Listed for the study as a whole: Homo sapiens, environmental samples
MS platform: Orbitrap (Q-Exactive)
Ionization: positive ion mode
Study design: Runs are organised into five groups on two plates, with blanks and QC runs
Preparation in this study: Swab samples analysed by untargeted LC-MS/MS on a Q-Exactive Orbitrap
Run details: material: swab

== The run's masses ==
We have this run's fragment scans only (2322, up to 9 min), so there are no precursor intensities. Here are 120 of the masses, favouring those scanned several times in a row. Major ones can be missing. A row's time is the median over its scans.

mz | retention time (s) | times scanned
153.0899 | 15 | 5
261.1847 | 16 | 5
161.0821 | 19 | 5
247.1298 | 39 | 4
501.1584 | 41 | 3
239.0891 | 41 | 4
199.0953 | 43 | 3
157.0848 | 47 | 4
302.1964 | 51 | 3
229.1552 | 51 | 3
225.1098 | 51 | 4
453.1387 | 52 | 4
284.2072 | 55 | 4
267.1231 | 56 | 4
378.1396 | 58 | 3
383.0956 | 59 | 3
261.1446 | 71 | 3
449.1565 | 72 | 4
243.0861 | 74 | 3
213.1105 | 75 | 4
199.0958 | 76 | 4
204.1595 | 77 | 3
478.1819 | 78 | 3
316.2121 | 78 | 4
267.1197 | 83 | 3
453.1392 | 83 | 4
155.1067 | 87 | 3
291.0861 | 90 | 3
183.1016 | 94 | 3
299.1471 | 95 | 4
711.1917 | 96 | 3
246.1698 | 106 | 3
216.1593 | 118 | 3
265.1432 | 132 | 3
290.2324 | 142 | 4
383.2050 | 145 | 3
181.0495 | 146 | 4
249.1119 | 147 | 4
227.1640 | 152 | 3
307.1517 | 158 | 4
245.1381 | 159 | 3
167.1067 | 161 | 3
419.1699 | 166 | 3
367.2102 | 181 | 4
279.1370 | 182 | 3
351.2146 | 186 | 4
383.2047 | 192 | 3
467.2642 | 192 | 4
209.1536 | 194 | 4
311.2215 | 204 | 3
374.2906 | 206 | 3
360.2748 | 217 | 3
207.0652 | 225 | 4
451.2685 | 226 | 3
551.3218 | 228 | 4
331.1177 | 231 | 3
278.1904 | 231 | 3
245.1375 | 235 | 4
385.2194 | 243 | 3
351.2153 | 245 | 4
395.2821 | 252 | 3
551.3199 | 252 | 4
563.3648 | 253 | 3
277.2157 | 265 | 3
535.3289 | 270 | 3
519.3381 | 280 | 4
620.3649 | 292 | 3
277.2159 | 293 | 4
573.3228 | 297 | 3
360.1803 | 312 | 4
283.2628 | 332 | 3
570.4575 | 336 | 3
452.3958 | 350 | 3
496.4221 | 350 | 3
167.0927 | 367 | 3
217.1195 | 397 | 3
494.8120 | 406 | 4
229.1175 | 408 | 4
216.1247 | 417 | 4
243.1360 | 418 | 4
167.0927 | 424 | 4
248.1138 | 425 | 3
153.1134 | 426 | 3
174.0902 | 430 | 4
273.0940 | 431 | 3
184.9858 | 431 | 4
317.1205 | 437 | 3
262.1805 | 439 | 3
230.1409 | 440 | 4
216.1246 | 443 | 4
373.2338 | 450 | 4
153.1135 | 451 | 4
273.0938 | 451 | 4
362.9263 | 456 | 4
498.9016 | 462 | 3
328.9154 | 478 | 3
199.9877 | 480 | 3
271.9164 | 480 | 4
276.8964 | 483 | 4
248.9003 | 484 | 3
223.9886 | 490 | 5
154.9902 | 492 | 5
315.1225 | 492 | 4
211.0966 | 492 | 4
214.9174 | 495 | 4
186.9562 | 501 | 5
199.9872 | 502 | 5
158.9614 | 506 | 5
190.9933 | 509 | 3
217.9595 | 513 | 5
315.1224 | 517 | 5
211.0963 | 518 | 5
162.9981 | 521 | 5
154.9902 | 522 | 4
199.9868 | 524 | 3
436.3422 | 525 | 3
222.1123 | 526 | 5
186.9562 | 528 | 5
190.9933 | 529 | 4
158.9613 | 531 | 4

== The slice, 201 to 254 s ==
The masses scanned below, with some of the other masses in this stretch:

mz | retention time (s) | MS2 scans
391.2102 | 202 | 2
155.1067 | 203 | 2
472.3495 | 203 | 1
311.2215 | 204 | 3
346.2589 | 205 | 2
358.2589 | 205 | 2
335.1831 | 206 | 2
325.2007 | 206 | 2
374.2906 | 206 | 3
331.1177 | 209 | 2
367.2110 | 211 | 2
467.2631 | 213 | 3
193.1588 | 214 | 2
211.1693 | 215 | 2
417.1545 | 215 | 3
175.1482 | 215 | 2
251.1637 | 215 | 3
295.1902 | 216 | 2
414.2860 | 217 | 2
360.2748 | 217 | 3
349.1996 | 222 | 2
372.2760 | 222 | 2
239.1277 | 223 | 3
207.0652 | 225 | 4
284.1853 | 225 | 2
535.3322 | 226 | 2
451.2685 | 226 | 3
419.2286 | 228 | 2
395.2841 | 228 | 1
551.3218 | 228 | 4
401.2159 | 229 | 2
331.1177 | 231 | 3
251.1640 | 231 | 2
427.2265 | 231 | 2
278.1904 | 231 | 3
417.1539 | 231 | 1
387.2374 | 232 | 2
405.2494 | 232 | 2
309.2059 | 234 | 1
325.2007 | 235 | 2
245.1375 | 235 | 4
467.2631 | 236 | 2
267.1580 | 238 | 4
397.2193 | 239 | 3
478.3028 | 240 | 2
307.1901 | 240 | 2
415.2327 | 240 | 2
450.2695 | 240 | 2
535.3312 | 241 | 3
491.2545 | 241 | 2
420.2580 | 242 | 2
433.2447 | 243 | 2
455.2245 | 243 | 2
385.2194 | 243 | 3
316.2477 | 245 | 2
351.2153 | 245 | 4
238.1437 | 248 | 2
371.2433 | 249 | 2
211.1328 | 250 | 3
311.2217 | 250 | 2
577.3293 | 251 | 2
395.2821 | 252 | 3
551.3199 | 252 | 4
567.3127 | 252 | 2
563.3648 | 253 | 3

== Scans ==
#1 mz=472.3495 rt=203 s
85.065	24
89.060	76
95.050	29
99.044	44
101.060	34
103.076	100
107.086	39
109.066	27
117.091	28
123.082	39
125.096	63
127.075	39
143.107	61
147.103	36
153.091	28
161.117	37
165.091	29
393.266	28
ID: C22H50NO9+; most likely C22H46O9 as [M+NH4]+. No structure assigned. (p = 0.84). Likely class: Organooxygen compounds. A better scan would help confirm this.
Candidates for C22H46O9 [M+NH4]+, with the chance of each:
OCCCOCCCOCCCOCCCOCCCOCCCOCCOCCO (in silico) 0.07
CC(CO)OCC(C)OCC(C)OCC(C)OCC(C)OCC(C)OCCOCCO (in silico) 0.03
other 0.90

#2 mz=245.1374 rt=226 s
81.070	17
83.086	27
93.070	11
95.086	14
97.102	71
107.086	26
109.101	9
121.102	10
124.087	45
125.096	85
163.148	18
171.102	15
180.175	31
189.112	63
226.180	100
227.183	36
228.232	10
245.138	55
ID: Best ion formula, uncertain: C12H21O5+. (p = 0.67)

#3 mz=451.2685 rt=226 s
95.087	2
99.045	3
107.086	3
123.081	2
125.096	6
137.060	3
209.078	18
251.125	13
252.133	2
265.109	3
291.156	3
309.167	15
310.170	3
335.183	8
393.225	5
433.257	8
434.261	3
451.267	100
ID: Precursor loses H2O to 433.257. Small ions: 107.086 C8H11+, 99.045 C5H7O2+. Formula candidates: C23H40NaO7+ 0.24. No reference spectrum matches.

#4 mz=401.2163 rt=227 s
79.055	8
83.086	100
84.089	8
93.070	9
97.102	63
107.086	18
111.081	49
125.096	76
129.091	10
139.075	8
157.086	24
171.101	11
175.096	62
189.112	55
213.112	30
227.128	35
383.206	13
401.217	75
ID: Precursor loses H2O to 383.206. Best ion formula, uncertain: C20H33O8+. (p = 0.70)

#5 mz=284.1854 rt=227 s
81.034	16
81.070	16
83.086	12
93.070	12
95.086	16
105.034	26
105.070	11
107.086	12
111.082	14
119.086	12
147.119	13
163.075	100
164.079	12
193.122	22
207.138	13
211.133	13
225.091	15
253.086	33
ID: Precursor loses C3H9NO2 to 193.122. Best ion formula, uncertain: C15H26NO4+.

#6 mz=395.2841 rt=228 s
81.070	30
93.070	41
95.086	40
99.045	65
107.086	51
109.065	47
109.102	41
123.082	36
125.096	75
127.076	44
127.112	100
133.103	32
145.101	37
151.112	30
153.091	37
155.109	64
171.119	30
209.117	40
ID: Small ions: 127.112 C8H15O+, 127.076 C7H11O2+, 109.065 C7H9O+, 107.086 C8H11+, 99.045 C5H7O2+. No formula scored well. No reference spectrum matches.

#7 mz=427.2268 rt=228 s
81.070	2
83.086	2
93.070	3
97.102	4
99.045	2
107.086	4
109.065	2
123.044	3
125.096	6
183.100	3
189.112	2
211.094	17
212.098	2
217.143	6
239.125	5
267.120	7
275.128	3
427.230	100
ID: Small ions: 123.044 C7H7O2+, 107.086 C8H11+, 99.045 C5H7O2+, 97.102 C7H13+, 93.070 C7H9+. No formula scored well. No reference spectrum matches.

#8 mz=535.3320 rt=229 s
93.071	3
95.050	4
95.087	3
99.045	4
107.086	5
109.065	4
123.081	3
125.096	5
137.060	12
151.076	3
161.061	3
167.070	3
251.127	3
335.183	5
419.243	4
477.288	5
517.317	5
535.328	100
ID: Small ions: 151.076 C9H11O2+, 109.065 C7H9O+, 107.086 C8H11+, 99.045 C5H7O2+, 95.050 C6H7O+. No formula scored well. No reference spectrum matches.

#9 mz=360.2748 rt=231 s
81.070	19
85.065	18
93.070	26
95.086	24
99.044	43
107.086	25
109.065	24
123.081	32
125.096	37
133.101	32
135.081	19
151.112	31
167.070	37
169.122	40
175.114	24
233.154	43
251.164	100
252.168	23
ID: Best ion formula, uncertain: C19H38NO5+. Another ion of the same compound would help confirm this. (p = 0.53)

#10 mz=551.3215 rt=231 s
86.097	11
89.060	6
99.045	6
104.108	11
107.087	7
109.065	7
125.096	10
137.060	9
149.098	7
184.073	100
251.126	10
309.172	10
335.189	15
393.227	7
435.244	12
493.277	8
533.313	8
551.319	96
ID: Small ions: 109.065 C7H9O+, 104.108 C5H14NO+, 99.045 C5H7O2+, 89.060 C4H9O2+, 86.097 C5H12N+. Formula candidates: C31H43N4O5+ 0.10. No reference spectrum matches.

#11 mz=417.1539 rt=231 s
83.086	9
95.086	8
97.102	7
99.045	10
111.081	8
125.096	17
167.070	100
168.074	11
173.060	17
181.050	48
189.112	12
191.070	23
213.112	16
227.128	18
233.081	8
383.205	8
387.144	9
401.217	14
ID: Best ion formula, uncertain: C22H25O8+. A better scan would help confirm this. (p = 0.90)

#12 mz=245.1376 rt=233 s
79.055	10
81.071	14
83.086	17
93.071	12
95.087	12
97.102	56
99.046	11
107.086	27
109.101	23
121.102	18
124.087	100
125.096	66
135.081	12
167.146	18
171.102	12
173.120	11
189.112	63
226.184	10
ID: Precursor loses C6H10O5 to 83.086. Small ions: 124.087 C6H10N3+, 109.101 C8H13+, 107.086 C8H11+, 97.102 C7H13+, 83.086 C6H11+. No formula scored well. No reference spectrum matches.

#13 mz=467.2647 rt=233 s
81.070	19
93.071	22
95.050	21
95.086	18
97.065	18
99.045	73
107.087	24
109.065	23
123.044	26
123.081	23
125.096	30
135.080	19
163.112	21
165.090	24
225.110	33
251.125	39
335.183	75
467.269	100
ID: Small ions: 163.112 C11H15O+, 109.065 C7H9O+, 99.045 C5H7O2+, 95.050 C6H7O+, 81.070 C6H9+. No formula scored well. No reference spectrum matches.

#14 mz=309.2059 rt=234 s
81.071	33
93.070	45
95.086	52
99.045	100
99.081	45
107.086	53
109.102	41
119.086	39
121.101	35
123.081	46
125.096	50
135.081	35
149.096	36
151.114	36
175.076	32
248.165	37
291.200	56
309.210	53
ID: Small ions: 107.086 C8H11+, 99.081 C6H11O+, 99.045 C5H7O2+, 95.086 C7H11+, 93.070 C7H9+. No formula scored well. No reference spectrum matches.

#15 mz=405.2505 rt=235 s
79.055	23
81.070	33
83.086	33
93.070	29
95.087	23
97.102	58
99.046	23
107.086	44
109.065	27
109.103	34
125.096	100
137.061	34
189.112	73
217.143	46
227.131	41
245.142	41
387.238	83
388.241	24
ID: Best ion formula, uncertain: C20H37O8+.

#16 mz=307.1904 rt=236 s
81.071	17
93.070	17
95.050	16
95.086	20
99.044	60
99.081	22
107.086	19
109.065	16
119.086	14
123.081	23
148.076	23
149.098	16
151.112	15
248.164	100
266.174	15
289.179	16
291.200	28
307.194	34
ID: Precursor loses H2O to 289.179. Best ion formula, uncertain: C18H27O4+. (p = 0.52)

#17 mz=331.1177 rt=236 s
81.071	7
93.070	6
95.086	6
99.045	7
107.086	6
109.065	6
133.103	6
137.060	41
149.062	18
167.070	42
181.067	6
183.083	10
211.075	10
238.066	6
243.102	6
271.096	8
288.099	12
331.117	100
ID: Precursor loses C2H4O2 to 271.096. C18H19O6+; most likely C18H18O6 as [M+H]+. No structure assigned. (p = 0.81)

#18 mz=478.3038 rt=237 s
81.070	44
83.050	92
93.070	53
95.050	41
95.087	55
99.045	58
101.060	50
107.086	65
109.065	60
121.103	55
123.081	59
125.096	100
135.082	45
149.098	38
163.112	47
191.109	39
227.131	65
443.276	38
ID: Small ions: 109.065 C7H9O+, 107.086 C8H11+, 99.045 C5H7O2+, 93.070 C7H9+, 83.050 C5H7O+. No formula scored well. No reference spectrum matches.

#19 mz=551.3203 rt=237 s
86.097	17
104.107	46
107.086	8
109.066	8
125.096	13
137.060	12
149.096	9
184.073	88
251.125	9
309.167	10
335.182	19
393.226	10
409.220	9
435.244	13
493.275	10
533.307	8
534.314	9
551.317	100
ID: Small ions: 107.086 C8H11+, 104.107 C5H14NO+, 86.097 C5H12N+. Possible markers: 104.107 (choline). No formula scored well. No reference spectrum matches.

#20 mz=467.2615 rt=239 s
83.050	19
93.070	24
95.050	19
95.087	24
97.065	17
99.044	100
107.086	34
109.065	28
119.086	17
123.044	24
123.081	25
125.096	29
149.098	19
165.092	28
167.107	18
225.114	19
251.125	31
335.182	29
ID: Small ions: 109.065 C7H9O+, 107.086 C8H11+, 99.044 C5H7O2+, 93.070 C7H9+, 83.050 C5H7O+. No formula scored well. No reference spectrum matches.

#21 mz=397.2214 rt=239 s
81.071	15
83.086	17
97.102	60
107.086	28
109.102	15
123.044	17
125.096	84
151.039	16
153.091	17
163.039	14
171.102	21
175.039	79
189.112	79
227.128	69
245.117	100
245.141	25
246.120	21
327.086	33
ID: Small ions: 123.044 C7H7O2+, 109.102 C8H13+, 107.086 C8H11+, 97.102 C7H13+, 83.086 C6H11+. No formula scored well. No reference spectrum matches.

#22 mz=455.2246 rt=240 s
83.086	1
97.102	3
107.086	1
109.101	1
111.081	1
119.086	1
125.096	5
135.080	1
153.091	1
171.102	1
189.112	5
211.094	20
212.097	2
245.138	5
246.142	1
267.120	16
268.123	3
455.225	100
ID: Best ion formula, uncertain: C21H36NaO9+.

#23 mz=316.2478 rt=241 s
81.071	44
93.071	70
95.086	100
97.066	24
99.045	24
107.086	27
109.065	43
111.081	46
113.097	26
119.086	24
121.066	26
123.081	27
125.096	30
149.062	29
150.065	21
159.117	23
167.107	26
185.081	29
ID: C17H34NO4+; most likely C17H30O4 as [M+NH4]+. No structure assigned.

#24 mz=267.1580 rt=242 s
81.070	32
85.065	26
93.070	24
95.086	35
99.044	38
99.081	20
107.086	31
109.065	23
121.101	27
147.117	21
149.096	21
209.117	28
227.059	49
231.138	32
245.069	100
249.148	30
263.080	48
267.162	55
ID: Precursor loses H2O to 249.148, 2 H2O to 231.138. Small ions: 107.086 C8H11+, 99.044 C5H7O2+, 95.086 C7H11+, 85.065 C5H9O+, 81.070 C6H9+. No formula scored well. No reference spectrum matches.

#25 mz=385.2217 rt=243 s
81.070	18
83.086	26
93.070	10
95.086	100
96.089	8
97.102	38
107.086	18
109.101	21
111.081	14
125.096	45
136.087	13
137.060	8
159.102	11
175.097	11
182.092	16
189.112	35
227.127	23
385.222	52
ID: Best ion formula, uncertain: C20H33O7+. Another ion of the same compound would help confirm this. (p = 0.74)

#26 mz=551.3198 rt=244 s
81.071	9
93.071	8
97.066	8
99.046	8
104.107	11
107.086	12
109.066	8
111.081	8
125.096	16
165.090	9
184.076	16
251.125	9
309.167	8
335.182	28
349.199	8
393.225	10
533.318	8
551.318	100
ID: Small ions: 111.081 C7H11O+, 107.086 C8H11+, 104.107 C5H14NO+. Possible markers: 104.107 (choline). No formula scored well. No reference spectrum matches.

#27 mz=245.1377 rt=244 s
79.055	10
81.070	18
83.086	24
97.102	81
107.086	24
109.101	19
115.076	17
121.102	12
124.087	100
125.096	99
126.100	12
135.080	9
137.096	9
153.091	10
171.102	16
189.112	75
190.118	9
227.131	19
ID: Precursor loses C6H10O5 to 83.086. Small ions: 124.087 C6H10N3+, 109.101 C8H13+, 107.086 C8H11+, 97.102 C7H13+, 83.086 C6H11+. No formula scored well. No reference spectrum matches.

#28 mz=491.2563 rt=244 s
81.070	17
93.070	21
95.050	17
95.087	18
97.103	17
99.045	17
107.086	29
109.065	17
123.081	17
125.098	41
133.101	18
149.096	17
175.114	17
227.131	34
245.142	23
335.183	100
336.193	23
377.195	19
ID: Small ions: 133.101 C10H13+, 107.086 C8H11+, 99.045 C5H7O2+, 95.050 C6H7O+, 93.070 C7H9+. No formula scored well. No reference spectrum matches.

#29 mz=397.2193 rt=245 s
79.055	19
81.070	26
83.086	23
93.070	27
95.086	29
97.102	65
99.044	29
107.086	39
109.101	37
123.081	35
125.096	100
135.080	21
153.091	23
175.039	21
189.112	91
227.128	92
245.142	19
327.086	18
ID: Small ions: 109.101 C8H13+, 107.086 C8H11+, 99.044 C5H7O2+, 97.102 C7H13+, 95.086 C7H11+. Formula candidates: C19H34NaO7+ 0.18. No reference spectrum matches.

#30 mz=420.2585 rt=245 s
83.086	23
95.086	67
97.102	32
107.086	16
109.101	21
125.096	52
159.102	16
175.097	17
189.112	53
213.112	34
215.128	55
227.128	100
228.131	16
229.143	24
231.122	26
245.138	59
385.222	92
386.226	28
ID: Precursor loses H2O + NH3 to 385.222. Best ion formula, uncertain: C20H38NO8+.

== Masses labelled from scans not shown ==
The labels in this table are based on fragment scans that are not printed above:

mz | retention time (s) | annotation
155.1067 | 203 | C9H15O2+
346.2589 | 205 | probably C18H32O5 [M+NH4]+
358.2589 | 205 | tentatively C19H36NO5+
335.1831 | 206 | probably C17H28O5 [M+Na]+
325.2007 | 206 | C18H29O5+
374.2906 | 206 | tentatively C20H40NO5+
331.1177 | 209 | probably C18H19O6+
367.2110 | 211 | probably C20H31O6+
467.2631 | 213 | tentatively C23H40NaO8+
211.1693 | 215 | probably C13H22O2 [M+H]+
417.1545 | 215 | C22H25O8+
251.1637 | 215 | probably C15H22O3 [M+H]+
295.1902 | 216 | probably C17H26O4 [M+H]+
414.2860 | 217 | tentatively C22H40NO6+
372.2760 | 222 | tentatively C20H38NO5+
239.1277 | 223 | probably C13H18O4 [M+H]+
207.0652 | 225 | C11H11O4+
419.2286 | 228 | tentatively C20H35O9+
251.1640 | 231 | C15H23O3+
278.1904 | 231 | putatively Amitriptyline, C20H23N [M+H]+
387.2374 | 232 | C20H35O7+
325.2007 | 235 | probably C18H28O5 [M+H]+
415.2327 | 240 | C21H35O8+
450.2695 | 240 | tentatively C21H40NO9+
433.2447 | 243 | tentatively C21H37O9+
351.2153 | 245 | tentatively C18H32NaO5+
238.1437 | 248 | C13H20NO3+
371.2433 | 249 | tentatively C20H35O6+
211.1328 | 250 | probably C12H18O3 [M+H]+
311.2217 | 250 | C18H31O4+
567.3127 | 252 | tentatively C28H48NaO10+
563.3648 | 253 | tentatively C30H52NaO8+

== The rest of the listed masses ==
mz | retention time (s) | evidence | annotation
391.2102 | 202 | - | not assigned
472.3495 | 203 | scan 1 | probably C22H46O9 [M+NH4]+
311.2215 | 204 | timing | probably [M+H-H2O]+ of the molecule that gives 346.2589 (C18H32O5)
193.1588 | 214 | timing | probably [M+H-H2O]+ of the molecule that gives 211.1693 (C13H22O2)
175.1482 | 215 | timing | probably [M+H-2H2O]+ of the molecule that gives 211.1693 (C13H22O2)
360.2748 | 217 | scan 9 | tentatively C19H38NO5+
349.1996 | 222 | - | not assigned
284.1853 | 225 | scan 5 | tentatively C15H26NO4+
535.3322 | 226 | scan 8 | not assigned
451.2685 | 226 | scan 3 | not assigned
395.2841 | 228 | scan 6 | not assigned
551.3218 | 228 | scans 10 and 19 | not assigned
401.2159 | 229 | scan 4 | tentatively C20H33O8+
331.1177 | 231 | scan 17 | probably C18H18O6 [M+H]+
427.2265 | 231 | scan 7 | not assigned
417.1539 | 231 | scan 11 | tentatively C22H25O8+
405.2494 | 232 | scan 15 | tentatively C20H37O8+
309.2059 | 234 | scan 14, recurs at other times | not assigned (perhaps background, or a peak's tail)
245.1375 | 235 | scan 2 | tentatively C12H21O5+
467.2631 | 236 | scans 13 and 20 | not assigned
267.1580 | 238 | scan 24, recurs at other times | not assigned (perhaps background, or a peak's tail)
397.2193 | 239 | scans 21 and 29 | not assigned
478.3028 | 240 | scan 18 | not assigned
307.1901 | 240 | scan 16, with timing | probably [M+H-H2O]+ of the molecule that gives 325.2007 (C18H28O5)
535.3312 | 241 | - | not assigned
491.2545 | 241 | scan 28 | not assigned
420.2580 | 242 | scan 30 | tentatively C20H38NO8+
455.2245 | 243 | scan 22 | tentatively C21H36NaO9+
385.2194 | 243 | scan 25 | tentatively C20H33O7+
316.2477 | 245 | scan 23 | probably C17H30O4 [M+NH4]+
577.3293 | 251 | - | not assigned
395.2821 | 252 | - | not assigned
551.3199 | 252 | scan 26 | not assigned

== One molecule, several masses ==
- At 205 s, 2 masses probably come from one molecule, C18H32O5: 346.2589 [M+NH4]+ and 311.2215 [M+H-H2O]+.
- At 215 s, 3 masses probably come from one molecule, C13H22O2: 211.1693 [M+H]+, 193.1588 [M+H-H2O]+ and 175.1482 [M+H-2H2O]+.
- At 235 s, 2 masses probably come from one molecule, C18H28O5: 325.2007 [M+H]+ and 307.1901 [M+H-H2O]+.